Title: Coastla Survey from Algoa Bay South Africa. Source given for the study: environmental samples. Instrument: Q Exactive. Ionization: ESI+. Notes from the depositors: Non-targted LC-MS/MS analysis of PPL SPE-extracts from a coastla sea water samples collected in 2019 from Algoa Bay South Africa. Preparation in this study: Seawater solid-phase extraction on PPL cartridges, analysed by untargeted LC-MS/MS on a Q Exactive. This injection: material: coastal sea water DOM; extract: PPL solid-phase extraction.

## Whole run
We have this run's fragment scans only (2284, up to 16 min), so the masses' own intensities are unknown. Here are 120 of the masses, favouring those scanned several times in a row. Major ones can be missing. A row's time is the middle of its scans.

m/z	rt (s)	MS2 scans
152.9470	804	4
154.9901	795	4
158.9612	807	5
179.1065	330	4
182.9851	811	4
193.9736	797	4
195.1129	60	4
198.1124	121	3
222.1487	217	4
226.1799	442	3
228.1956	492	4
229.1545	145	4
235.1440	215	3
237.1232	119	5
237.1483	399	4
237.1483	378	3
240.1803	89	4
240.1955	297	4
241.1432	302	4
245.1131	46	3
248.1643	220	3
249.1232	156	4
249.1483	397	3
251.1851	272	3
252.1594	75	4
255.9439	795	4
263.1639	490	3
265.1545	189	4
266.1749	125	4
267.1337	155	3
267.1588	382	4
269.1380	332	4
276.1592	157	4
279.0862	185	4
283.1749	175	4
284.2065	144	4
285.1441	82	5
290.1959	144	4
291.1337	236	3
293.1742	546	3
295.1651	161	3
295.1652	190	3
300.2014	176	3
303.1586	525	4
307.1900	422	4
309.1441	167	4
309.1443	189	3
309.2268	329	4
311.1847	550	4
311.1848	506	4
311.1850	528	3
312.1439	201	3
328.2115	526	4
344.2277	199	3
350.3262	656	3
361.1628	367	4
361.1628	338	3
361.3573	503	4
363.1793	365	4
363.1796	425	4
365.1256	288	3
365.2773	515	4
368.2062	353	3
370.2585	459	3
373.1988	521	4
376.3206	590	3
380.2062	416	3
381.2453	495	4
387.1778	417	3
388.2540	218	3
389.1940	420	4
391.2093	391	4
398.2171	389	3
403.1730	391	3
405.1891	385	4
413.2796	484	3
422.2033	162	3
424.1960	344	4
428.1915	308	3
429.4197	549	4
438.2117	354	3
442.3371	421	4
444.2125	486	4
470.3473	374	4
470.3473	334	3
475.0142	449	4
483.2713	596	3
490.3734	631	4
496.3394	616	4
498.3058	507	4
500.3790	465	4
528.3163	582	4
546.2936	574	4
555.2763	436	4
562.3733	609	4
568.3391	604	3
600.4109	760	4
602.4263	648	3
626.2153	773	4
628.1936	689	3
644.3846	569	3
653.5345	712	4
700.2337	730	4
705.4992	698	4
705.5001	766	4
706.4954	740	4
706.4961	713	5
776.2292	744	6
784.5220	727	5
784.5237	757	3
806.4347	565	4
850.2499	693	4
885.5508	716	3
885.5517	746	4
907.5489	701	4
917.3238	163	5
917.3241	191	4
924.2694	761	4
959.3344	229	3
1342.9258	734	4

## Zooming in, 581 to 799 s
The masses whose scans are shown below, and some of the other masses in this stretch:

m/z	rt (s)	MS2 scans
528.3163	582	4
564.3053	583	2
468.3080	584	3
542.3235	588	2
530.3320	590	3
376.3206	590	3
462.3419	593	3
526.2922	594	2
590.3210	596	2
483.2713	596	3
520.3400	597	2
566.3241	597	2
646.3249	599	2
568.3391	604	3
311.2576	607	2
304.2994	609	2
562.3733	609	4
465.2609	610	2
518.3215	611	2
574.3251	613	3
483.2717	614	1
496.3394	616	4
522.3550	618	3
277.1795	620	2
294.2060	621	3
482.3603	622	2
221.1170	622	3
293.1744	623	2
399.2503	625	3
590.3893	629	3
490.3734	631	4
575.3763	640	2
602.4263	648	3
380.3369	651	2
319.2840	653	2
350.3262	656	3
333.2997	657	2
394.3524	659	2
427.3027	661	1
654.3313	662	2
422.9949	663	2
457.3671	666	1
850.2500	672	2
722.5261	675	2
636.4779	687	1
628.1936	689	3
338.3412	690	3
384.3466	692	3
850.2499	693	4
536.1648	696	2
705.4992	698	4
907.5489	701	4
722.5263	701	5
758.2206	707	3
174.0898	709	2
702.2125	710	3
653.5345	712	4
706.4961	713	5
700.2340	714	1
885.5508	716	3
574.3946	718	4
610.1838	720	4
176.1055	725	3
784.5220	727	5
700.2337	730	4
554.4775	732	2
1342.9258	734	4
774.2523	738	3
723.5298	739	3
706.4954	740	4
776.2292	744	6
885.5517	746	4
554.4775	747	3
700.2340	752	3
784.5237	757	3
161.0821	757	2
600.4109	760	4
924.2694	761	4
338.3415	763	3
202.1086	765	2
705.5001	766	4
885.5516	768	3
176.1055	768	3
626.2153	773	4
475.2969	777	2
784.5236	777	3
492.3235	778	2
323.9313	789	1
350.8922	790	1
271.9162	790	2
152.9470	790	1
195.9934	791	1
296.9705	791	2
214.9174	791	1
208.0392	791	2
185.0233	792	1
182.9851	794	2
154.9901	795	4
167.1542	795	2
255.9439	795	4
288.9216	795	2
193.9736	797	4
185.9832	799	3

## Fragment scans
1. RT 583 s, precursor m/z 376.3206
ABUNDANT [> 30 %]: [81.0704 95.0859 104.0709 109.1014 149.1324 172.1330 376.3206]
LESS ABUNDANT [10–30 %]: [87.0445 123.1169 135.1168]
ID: C24H42NO2+; most likely C24H41NO2 as [M+H]+. No structure assigned.
Assigned peaks:
81.0704 C6H9+
87.0445 C4H7O2+
95.0859 C7H11+
104.0709 C4H10NO2+
109.1014 C8H13+
123.1169 C9H15+
135.1168 C10H15+
149.1324 C11H17+
172.1330 C9H18NO2+
376.3206 C24H42NO2+ (precursor)

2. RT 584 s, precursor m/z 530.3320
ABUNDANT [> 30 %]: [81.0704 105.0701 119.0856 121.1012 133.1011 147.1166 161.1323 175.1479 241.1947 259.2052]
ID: C27H48NO9+; most likely C27H44O9 as [M+NH4]+. No structure assigned.
Assigned peaks:
81.0704 C6H9+
105.0701 C8H9+
119.0856 C9H11+
121.1012 C9H13+
133.1011 C10H13+
147.1166 C11H15+
161.1323 C12H17+
175.1479 C13H19+
241.1947 C18H25+
259.2052 C18H27O+

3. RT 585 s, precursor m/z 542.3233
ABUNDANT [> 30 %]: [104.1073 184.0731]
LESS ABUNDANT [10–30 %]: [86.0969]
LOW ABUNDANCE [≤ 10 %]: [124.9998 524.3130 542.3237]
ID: LPC 20:5, C28H48NO7P, [M+H]+; lysophosphatidylcholine by its class-specific fragments. Double-bond position and branching are not determined.
Assigned peaks:
86.0969 C5H12N+
104.1073 C5H14NO+
124.9998 C2H6O4P+
184.0731 C5H15NO4P+
542.3237 C28H49NO7P+ (precursor)

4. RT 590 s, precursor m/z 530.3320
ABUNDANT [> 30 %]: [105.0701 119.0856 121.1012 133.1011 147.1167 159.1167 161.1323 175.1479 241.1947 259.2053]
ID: C27H48NO9+; most likely C27H44O9 as [M+NH4]+. No structure assigned.
Assigned peaks:
105.0701 C8H9+
119.0856 C9H11+
121.1012 C9H13+
133.1011 C10H13+
147.1167 C11H15+
159.1167 C12H15+
161.1323 C12H17+
175.1479 C13H19+
241.1947 C18H25+
259.2053 C18H27O+

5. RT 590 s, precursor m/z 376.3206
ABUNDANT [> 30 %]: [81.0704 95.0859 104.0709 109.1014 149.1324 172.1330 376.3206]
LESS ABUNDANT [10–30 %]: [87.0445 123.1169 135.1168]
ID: C24H42NO2+; most likely C24H41NO2 as [M+H]+. No structure assigned.
Assigned peaks:
81.0704 C6H9+
87.0445 C4H7O2+
95.0859 C7H11+
104.0709 C4H10NO2+
109.1014 C8H13+
123.1169 C9H15+
135.1168 C10H15+
149.1324 C11H17+
172.1330 C9H18NO2+
376.3206 C24H42NO2+ (precursor)

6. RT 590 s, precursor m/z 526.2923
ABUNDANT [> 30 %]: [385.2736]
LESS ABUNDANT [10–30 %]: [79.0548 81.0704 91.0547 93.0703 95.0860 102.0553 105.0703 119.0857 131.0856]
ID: LPE 22:6, C27H44NO7P, [M+H]+; lysophosphatidylethanolamine by its class-specific fragments.
Assigned peaks:
79.0548 C6H7+
81.0704 C6H9+
91.0547 C7H7+
93.0703 C7H9+
95.0860 C7H11+
102.0553 C4H8NO2+
105.0703 C8H9+
119.0857 C9H11+
131.0856 C10H11+
385.2736 C25H37O3+ (C2H8NO4P lost)

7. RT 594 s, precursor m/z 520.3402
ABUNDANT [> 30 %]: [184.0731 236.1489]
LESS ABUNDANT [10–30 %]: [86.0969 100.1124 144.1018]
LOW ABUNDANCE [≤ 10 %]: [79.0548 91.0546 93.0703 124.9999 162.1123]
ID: Level 3: LPC 18:2 | C26H50NO7P | [M+H]+. The chain is known only by its carbons and double bonds.
Assigned peaks:
79.0548 C6H7+
86.0969 C5H12N+
91.0546 C7H7+
93.0703 C7H9+
100.1124 C6H14N+
124.9999 C2H6O4P+
144.1018 C7H14NO2+
162.1123 C7H16NO3+
184.0731 C5H15NO4P+

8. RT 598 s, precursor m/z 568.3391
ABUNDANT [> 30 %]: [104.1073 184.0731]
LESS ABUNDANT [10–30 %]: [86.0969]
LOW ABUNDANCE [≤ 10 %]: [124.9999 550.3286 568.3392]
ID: Level 3: LPC 22:6 | C30H50NO7P | [M+H]+. The chain is known only by its carbons and double bonds.
Assigned peaks:
86.0969 C5H12N+
104.1073 C5H14NO+
124.9999 C2H6O4P+
184.0731 C5H15NO4P+
568.3392 C30H51NO7P+ (precursor)

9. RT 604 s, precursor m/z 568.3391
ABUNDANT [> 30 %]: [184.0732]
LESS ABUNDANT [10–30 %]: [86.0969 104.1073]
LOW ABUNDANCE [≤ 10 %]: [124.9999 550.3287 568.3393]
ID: LPC 22:6, C30H50NO7P, [M+H]+; lysophosphatidylcholine by its class-specific fragments.
Assigned peaks:
86.0969 C5H12N+
104.1073 C5H14NO+
124.9999 C2H6O4P+
184.0732 C5H15NO4P+
568.3393 C30H51NO7P+ (precursor)

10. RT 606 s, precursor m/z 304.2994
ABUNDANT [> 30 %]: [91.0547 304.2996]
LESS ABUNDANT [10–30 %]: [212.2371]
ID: Composition C21H38N+; not identified further. Likely class: Benzene and substituted derivatives.
Assigned peaks:
91.0547 C7H7+
212.2371 C14H30N+ (C7H8 lost)
304.2996 C21H38N+ (precursor)

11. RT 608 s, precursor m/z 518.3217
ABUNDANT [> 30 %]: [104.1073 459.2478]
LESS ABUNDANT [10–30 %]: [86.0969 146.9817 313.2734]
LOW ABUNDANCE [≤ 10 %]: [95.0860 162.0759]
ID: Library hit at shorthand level: LPC 16:0 | C24H50NO7P | [M+Na]+. Belongs to lysophosphatidylcholine.
Assigned peaks:
86.0969 C5H12N+
95.0860 C7H11+
104.1073 C5H14NO+
146.9817 C2H5NaO4P+
459.2478 C21H41NaO7P+ (C3H9N lost)

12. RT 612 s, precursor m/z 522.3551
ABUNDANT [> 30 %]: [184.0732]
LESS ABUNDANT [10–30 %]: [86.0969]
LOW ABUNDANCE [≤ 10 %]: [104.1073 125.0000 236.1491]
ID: [M+H]+ of LPC 18:1, C26H52NO7P (rule-based lipid annotation).
Assigned peaks:
86.0969 C5H12N+
125.0000 C2H6O4P+
184.0732 C5H15NO4P+

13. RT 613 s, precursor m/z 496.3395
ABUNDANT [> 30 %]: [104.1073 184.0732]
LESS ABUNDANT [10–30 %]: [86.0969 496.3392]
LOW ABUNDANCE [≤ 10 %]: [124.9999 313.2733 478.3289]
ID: Comes out with scan 11, and the two masses fit one molecule, C24H50NO7P, as [M+Na]+ there and [M+H]+ here. Fragments are those of a lysophosphatidylcholine. Mass fits LPC 16:0, C24H50NO7P, as [M+H]+. The spectrum gives chain length, not branching or attachment site.
Assigned peaks:
86.0969 C5H12N+
104.1073 C5H14NO+
124.9999 C2H6O4P+
184.0732 C5H15NO4P+
478.3289 C24H49NO6P+ (H2O lost)
496.3392 C24H51NO7P+ (precursor)

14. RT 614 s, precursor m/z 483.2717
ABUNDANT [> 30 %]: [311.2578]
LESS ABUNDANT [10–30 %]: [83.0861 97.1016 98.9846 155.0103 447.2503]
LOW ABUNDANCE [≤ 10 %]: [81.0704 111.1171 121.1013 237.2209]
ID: C22H44O9P+; most likely C22H43O9P as [M+H]+. No structure assigned. Likely class: Glycerophospholipids.
Assigned peaks:
83.0861 C6H11+
97.1016 C7H13+
98.9846 H4O4P+
155.0103 C3H8O5P+
237.2209 C16H29O+
311.2578 C19H35O3+ (C3H9O6P lost)
447.2503 C22H40O7P+ (2 H2O lost)

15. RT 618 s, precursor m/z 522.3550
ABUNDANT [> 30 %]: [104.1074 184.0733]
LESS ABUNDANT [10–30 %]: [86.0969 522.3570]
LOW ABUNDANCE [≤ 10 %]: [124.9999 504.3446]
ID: lysophosphatidylcholine; LPC 18:1; C26H52NO7P; [M+H]+.
Assigned peaks:
86.0969 C5H12N+
104.1074 C5H14NO+
124.9999 C2H6O4P+
184.0733 C5H15NO4P+
504.3446 C26H51NO6P+ (H2O lost)
522.3570 C26H53NO7P+ (precursor)

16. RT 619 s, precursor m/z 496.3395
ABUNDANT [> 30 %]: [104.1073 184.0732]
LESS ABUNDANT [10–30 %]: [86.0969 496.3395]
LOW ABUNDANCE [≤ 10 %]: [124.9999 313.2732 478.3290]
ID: Appears at about the same time as scan 11, and together they fit one molecule, C24H50NO7P, as [M+Na]+ there and [M+H]+ here. Fragments are those of a lysophosphatidylcholine. Mass fits LPC 16:0, C24H50NO7P, as [M+H]+. Branching and the place of the chain on the backbone are not determined.
Assigned peaks:
86.0969 C5H12N+
104.1073 C5H14NO+
124.9999 C2H6O4P+
184.0732 C5H15NO4P+
478.3290 C24H49NO6P+ (H2O lost)
496.3395 C24H51NO7P+ (precursor)

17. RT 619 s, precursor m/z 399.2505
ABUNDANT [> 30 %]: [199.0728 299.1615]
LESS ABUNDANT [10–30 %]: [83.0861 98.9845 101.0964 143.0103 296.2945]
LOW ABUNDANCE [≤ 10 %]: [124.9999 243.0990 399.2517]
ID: Tri(butoxyethyl)phosphate, C18H39O7P, [M+H]+, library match (level 2). SMILES C(C)CCOCCOP(=O)(OCCOCCCC)OCCOCCCC. (Organic phosphoric acids and derivatives).
Assigned peaks:
83.0861 C6H11+
98.9845 H4O4P+
101.0964 C6H13O+ (piece *CCOCCCC)
124.9999 C2H6O4P+
143.0103 C2H8O5P+
199.0728 C6H16O5P+
243.0990 C8H20O6P+ (C10H20O lost)
299.1615 C12H28O6P+ (piece *OP(=O)(OCCOCCCC)OCCOCCCC)
399.2517 C18H40O7P+ (precursor)

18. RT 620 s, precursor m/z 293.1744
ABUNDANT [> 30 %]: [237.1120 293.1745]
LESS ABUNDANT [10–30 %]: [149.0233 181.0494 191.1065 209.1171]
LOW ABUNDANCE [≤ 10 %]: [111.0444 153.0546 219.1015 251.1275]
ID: C17H25O4+; most likely C17H24O4 as [M+H]+. No structure assigned.
Assigned peaks:
111.0444 C6H7O2+ (C11H18O2 lost)
149.0233 C8H5O3+ (C9H20O lost)
153.0546 C8H9O3+ (C9H16O lost)
181.0494 C9H9O4+ (C8H16 lost)
191.1065 C12H15O2+ (C5H10O2 lost)
209.1171 C12H17O3+ (C5H8O lost)
219.1015 C13H15O3+ (C4H10O lost)
237.1120 C13H17O4+ (C4H8 lost)
251.1275 C14H19O4+ (C3H6 lost)
293.1745 C17H25O4+ (precursor)

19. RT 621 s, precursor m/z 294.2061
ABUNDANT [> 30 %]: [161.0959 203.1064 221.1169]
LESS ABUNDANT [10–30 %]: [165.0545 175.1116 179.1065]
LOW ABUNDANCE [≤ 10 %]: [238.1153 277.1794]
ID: Composition C17H28NO3+; not identified further. Likely class: Benzene and substituted derivatives.
Assigned peaks:
161.0959 C11H13O+ (C6H15NO2 lost)
165.0545 C9H9O3+ (C8H19N lost)
175.1116 C12H15O+ (C5H13NO2 lost)
179.1065 C11H15O2+ (C6H13NO lost)
221.1169 C13H17O3+ (C4H11N lost)

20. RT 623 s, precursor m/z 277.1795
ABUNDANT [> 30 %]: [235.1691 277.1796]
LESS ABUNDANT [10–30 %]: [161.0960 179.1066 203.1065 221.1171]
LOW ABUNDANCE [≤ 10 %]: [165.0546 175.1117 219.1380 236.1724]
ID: Composition C17H25O3+; not identified further.
Assigned peaks:
161.0960 C11H13O+ (C6H12O2 lost)
165.0546 C9H9O3+ (C8H16 lost)
175.1117 C12H15O+ (C5H10O2 lost)
179.1066 C11H15O2+ (C6H10O lost)
203.1065 C13H15O2+ (C4H10O lost)
219.1380 C14H19O2+ (C3H6O lost)
221.1171 C13H17O3+ (C4H8 lost)
235.1691 C15H23O2+ (C2H2O lost)
277.1796 C17H25O3+ (precursor)

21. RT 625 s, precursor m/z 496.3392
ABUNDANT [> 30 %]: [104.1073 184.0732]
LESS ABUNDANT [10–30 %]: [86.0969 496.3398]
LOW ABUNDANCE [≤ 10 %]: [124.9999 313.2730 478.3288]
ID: This mass peaks at the same time as that of scan 11, and together they fit one molecule, C24H50NO7P, as [M+Na]+ there and [M+H]+ here. lysophosphatidylcholine; LPC 16:0; C24H50NO7P; [M+H]+.
Assigned peaks:
86.0969 C5H12N+
104.1073 C5H14NO+
124.9999 C2H6O4P+
184.0732 C5H15NO4P+
496.3398 C24H51NO7P+ (precursor)

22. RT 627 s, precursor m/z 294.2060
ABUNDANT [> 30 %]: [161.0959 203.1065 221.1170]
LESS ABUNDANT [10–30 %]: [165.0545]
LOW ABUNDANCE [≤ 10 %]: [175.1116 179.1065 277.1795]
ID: Composition C17H28NO3+; not identified further. Likely class: Benzene and substituted derivatives.
Assigned peaks:
161.0959 C11H13O+ (C6H15NO2 lost)
165.0545 C9H9O3+ (C8H19N lost)
175.1116 C12H15O+ (C5H13NO2 lost)
179.1065 C11H15O2+ (C6H13NO lost)
221.1170 C13H17O3+ (C4H11N lost)

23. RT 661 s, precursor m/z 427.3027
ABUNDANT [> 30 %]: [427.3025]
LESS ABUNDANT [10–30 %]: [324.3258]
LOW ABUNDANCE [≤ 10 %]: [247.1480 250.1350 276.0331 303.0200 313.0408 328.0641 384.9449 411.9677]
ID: Composition C22H44NaO6+; not identified further. Another ion of the same compound would help confirm this.

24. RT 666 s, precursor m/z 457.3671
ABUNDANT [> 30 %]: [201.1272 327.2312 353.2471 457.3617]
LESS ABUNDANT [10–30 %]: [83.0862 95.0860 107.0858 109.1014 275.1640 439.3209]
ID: Low-mass fragments fit 109.1014 C8H13+, 107.0858 C8H11+, 95.0860 C7H11+, 83.0862 C6H11+.

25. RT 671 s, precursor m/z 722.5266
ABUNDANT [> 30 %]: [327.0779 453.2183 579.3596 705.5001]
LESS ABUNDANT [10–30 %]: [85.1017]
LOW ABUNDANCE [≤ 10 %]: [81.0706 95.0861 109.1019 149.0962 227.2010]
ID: Ion formula probably C45H73NO4P+.
Possible structures for C45H69O4P [M+NH4]+ (probability):
tris(4-nonylphenyl) phosphate, CCCCCCCCCc1ccc(OP(=O)(Oc2ccc(CCCCCCCCC)cc2)Oc2ccc(CCCCCCCCC)cc2)cc1 0.20
tris(2-nonylphenyl) phosphate, CCCCCCCCCc1ccccc1OP(=O)(Oc1ccccc1CCCCCCCCC)Oc1ccccc1CCCCCCCCC 0.05
(3-nonylphenyl) bis(4-nonylphenyl) phosphate, CCCCCCCCCc1ccc(OP(=O)(Oc2ccc(CCCCCCCCC)cc2)Oc2cccc(CCCCCCCCC)c2)cc1 0.03
CC(C)CCCCCCc1ccc(OP(=O)(Oc2ccc(CCCCCCC(C)C)cc2)Oc2ccc(CCCCCCC(C)C)cc2)cc1 (in silico) 0.03
something else 0.69
Assigned peaks:
85.1017 C6H13+
327.0779 C18H16O4P+
579.3596 C36H52O4P+ (C9H21N lost)
705.5001 C45H70O4P+ (NH3 lost)

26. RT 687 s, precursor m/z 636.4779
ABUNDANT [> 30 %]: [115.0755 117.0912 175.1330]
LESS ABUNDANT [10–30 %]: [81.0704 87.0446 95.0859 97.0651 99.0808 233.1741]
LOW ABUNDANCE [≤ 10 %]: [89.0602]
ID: Low-mass fragments fit 117.0912 C6H13O2+, 115.0755 C6H11O2+, 99.0808 C6H11O+, 97.0651 C6H9O+, 95.0859 C7H11+, 89.0602 C4H9O2+, 87.0446 C4H7O2+, 81.0704 C6H9+.

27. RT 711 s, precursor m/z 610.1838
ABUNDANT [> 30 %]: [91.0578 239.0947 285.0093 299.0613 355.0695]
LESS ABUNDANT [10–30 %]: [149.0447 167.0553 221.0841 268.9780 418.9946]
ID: Reads as siloxane background ion.

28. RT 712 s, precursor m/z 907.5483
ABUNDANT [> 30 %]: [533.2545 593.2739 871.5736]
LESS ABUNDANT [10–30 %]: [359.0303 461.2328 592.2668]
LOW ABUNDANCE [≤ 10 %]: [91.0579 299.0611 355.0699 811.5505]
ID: Mass differences fit HCl to 871.5736.

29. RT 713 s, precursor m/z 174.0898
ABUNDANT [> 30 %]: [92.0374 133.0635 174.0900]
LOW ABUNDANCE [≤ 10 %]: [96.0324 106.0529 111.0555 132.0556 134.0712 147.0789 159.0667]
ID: Mass differences fit HCN to 147.0789. Low-mass fragments fit 134.0712 C7H8N3+, 132.0556 C7H6N3+.

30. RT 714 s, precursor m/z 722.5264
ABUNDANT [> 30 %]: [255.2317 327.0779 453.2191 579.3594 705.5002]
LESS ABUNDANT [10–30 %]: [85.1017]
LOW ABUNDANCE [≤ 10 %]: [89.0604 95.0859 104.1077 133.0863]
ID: Ion formula probably C45H73NO4P+.
Possible structures for C45H69O4P [M+NH4]+ (probability):
tris(4-nonylphenyl) phosphate, CCCCCCCCCc1ccc(OP(=O)(Oc2ccc(CCCCCCCCC)cc2)Oc2ccc(CCCCCCCCC)cc2)cc1 0.20
tris(2-nonylphenyl) phosphate, CCCCCCCCCc1ccccc1OP(=O)(Oc1ccccc1CCCCCCCCC)Oc1ccccc1CCCCCCCCC 0.05
(3-nonylphenyl) bis(4-nonylphenyl) phosphate, CCCCCCCCCc1ccc(OP(=O)(Oc2ccc(CCCCCCCCC)cc2)Oc2cccc(CCCCCCCCC)c2)cc1 0.03
CC(C)CCCCCCc1ccc(OP(=O)(Oc2ccc(CCCCCCC(C)C)cc2)Oc2ccc(CCCCCCC(C)C)cc2)cc1 (in silico) 0.03
something else 0.69
Assigned peaks:
85.1017 C6H13+
327.0779 C18H16O4P+
453.2191 C27H34O4P+
579.3594 C36H52O4P+ (C9H21N lost)
705.5002 C45H70O4P+ (NH3 lost)

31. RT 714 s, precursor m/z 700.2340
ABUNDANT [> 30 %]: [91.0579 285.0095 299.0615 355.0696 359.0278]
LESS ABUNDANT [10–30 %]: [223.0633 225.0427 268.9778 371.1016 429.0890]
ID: Reads as siloxane background ion.

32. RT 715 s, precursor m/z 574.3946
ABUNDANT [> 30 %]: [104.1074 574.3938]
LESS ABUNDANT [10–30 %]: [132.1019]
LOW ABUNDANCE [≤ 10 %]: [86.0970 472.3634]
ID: Ranked ion formulas (unconfirmed): C30H56NO9+, score 0.86. Under C30H56NO9+: assigned product ions: 472.3634 C26H50NO6+, 132.1019 C6H14NO2+, 104.1074 C5H14NO+, 86.0970 C5H12N+.

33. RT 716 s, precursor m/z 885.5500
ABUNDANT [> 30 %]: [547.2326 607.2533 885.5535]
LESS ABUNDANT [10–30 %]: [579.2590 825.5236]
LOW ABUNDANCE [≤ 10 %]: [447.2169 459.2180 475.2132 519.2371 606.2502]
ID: Ion formula probably C55H73N4O6+.

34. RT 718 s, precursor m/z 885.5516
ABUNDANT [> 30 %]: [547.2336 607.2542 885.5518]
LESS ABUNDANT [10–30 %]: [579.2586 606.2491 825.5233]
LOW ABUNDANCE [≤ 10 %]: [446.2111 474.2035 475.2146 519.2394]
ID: Tentatively Pheophytin-b, C=Cc1c(C)c2cc3nc(c4c5[nH]c(cc6nc(cc1[nH]2)C(C=O)=C6CC)c(C)c5C(=O)C4C(=O)OC)C(CCC(=O)OCC=C(C)CCCC(C)CCCC(C)CCCC(C)C)C3C or a related isomer (C55H72N4O6, [M+H]+). Likely class: Tetrapyrroles and derivatives.
Assigned peaks:
474.2035 C27H28N3O5+
475.2146 C30H27N4O2+
519.2394 C32H31N4O3+
547.2336 C33H31N4O4+
606.2491 C35H34N4O6+•
825.5233 C54H69N2O5+ (CH4N2O lost)
885.5518 C55H73N4O6+ (precursor)

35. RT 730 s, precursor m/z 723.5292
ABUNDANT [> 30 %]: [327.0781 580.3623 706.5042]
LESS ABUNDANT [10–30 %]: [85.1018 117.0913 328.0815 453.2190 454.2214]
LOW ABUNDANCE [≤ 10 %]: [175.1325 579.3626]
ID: Mass differences fit NH3 to 706.5042. Low-mass fragments fit 117.0913 C6H13O2+, 85.1018 C6H13+. Ranked ion formulas (unconfirmed): C42H72N2NaO6+, score 0.11.

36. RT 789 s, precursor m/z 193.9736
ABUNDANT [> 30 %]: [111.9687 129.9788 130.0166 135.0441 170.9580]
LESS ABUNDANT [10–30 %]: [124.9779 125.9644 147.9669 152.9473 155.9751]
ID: Reads as inorganic or metal-containing ion.

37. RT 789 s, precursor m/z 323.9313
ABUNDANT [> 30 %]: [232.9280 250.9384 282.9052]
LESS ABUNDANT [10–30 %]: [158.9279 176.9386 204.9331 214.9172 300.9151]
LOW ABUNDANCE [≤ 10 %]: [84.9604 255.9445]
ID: Reads as inorganic or metal-containing ion.

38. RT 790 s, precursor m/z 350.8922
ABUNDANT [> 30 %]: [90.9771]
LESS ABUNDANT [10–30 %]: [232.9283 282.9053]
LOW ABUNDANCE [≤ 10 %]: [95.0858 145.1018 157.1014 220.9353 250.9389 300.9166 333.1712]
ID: Reads as inorganic or metal-containing ion.

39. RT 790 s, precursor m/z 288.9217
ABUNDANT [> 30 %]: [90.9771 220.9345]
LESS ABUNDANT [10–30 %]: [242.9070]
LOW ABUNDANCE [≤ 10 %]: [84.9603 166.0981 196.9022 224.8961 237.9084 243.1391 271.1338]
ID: Reads as inorganic or metal-containing ion. This scan alone may not settle the call.

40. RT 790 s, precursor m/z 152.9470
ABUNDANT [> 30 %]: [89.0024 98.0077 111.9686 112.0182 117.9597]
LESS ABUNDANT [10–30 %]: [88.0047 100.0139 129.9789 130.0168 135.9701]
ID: Unknown.

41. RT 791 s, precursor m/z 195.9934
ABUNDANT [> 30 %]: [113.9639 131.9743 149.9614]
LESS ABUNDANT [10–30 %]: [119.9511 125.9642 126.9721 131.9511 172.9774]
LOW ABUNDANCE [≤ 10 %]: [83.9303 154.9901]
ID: Reads as inorganic or metal-containing ion.

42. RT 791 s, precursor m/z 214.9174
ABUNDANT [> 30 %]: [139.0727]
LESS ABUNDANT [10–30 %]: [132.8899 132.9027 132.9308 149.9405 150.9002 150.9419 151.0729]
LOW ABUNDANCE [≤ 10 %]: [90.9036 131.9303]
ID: Reads as inorganic or metal-containing ion. This scan alone may not settle the call.

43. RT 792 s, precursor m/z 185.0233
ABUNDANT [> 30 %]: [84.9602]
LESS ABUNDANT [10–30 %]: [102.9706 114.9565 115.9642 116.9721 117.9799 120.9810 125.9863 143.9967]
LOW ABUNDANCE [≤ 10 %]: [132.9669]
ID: Reads as inorganic or metal-containing ion.

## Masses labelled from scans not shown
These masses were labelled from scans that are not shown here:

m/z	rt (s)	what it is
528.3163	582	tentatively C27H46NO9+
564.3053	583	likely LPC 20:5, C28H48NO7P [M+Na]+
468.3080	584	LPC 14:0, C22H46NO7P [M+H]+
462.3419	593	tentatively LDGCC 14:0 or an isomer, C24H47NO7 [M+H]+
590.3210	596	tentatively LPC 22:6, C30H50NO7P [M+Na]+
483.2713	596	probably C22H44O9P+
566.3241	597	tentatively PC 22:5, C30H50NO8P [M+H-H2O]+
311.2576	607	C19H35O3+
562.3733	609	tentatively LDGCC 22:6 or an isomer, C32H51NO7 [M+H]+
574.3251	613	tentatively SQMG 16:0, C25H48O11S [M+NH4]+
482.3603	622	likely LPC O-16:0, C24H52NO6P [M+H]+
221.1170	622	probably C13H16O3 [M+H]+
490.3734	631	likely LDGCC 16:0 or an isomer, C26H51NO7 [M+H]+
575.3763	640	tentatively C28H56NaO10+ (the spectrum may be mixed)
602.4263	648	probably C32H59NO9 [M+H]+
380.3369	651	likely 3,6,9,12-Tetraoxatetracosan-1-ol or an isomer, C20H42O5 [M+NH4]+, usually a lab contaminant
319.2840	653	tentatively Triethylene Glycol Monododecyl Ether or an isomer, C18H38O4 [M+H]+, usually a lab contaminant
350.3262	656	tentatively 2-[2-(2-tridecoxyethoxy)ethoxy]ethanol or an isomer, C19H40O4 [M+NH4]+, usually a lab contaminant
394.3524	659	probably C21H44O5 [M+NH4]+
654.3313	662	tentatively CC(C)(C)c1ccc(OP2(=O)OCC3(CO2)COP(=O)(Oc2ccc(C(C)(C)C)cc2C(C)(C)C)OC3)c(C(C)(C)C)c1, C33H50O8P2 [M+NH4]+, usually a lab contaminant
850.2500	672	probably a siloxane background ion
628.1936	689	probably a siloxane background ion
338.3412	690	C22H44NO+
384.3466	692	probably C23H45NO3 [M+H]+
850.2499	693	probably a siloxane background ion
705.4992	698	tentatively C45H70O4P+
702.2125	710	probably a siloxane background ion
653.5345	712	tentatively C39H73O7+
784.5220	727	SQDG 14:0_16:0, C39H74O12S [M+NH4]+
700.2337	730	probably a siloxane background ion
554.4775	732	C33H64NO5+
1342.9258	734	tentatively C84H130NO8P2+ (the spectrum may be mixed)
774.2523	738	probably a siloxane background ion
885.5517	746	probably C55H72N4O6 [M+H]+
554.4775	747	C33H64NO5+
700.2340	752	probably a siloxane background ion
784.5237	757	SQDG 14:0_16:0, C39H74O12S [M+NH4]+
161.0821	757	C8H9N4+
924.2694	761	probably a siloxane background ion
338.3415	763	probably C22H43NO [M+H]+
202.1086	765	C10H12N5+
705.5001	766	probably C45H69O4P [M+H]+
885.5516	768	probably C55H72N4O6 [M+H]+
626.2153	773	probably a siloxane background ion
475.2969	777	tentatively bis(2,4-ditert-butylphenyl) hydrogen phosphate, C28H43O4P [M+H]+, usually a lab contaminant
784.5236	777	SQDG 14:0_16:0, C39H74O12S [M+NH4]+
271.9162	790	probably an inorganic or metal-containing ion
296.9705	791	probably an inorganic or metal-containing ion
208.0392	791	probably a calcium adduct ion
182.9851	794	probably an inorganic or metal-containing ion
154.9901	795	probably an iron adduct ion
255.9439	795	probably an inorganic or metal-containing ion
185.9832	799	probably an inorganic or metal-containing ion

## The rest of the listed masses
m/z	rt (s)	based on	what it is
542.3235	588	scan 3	LPC 20:5, C28H48NO7P [M+H]+
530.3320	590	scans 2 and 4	probably C27H44O9 [M+NH4]+
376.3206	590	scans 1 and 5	probably C24H41NO2 [M+H]+
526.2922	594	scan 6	LPE 22:6, C27H44NO7P [M+H]+
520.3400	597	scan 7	LPC 18:2, C26H50NO7P [M+H]+
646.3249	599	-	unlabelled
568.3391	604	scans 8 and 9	LPC 22:6, C30H50NO7P [M+H]+
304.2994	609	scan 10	C21H38N+
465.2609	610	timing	probably [M+H-H2O]+ of the molecule that gives 483.2717 (C22H43O9P)
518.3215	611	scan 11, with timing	probably [M+Na]+ of the molecule that gives 496.3394 (LPC 16:0)
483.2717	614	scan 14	probably C22H43O9P [M+H]+
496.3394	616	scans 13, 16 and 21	LPC 16:0, C24H50NO7P [M+H]+
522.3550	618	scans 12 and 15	LPC 18:1, C26H52NO7P [M+H]+
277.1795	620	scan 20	C17H25O3+
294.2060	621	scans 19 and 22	C17H28NO3+
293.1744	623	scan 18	probably C17H24O4 [M+H]+
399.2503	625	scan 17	putatively Tri(butoxyethyl)phosphate, C18H39O7P [M+H]+, usually a lab contaminant
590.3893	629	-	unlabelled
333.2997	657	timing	probably [M+H]+ of the molecule that gives 350.3262 (tentatively 2-[2-(2-tridecoxyethoxy)ethoxy]ethanol or an isomer), usually a lab contaminant
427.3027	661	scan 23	probably C22H44NaO6+
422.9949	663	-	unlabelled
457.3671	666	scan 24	unlabelled
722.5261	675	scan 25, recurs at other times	tentatively C45H73NO4P+ (perhaps background, or a peak's tail)
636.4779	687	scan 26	unlabelled
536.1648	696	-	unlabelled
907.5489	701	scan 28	unlabelled
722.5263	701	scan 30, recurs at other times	tentatively C45H73NO4P+ (perhaps background, or a peak's tail)
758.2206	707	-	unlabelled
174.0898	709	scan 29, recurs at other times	unlabelled (perhaps background, or a peak's tail)
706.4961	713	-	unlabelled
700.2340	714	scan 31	probably a siloxane background ion
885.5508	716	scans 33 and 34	tentatively Pheophytin-b or an isomer, C55H72N4O6 [M+H]+
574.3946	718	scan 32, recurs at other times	unlabelled (perhaps background, or a peak's tail)
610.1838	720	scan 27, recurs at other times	probably a siloxane background ion (perhaps background, or a peak's tail)
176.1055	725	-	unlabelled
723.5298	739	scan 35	unlabelled
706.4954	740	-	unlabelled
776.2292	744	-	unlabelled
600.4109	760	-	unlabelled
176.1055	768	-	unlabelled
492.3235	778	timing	probably [M+NH4]+ of the molecule that gives 475.2969 (C28H43O4P), usually a lab contaminant
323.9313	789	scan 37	probably an inorganic or metal-containing ion
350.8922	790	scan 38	probably an inorganic or metal-containing ion
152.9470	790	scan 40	unlabelled
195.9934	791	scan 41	probably an inorganic or metal-containing ion
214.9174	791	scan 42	probably an inorganic or metal-containing ion
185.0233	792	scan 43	probably an inorganic or metal-containing ion
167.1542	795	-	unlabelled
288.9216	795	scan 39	probably an inorganic or metal-containing ion
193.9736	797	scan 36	probably an inorganic or metal-containing ion

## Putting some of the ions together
- At 614 s, 2 masses probably come from one molecule, C22H43O9P: 483.2717 [M+H]+ and 465.2609 [M+H-H2O]+.
- At 616 s, 2 masses probably come from one molecule, LPC 16:0 (C24H50NO7P): 496.3394 [M+H]+ and 518.3215 [M+Na]+.
- At 656 s, 2 masses probably come from one molecule, tentatively 2-[2-(2-tridecoxyethoxy)ethoxy]ethanol or an isomer (C19H40O4), usually a lab contaminant: 350.3262 [M+NH4]+ and 333.2997 [M+H]+.
- At 777 s, 2 masses probably come from one molecule, tentatively bis(2,4-ditert-butylphenyl) hydrogen phosphate (C28H43O4P), usually a lab contaminant: 475.2969 [M+H]+ and 492.3235 [M+NH4]+.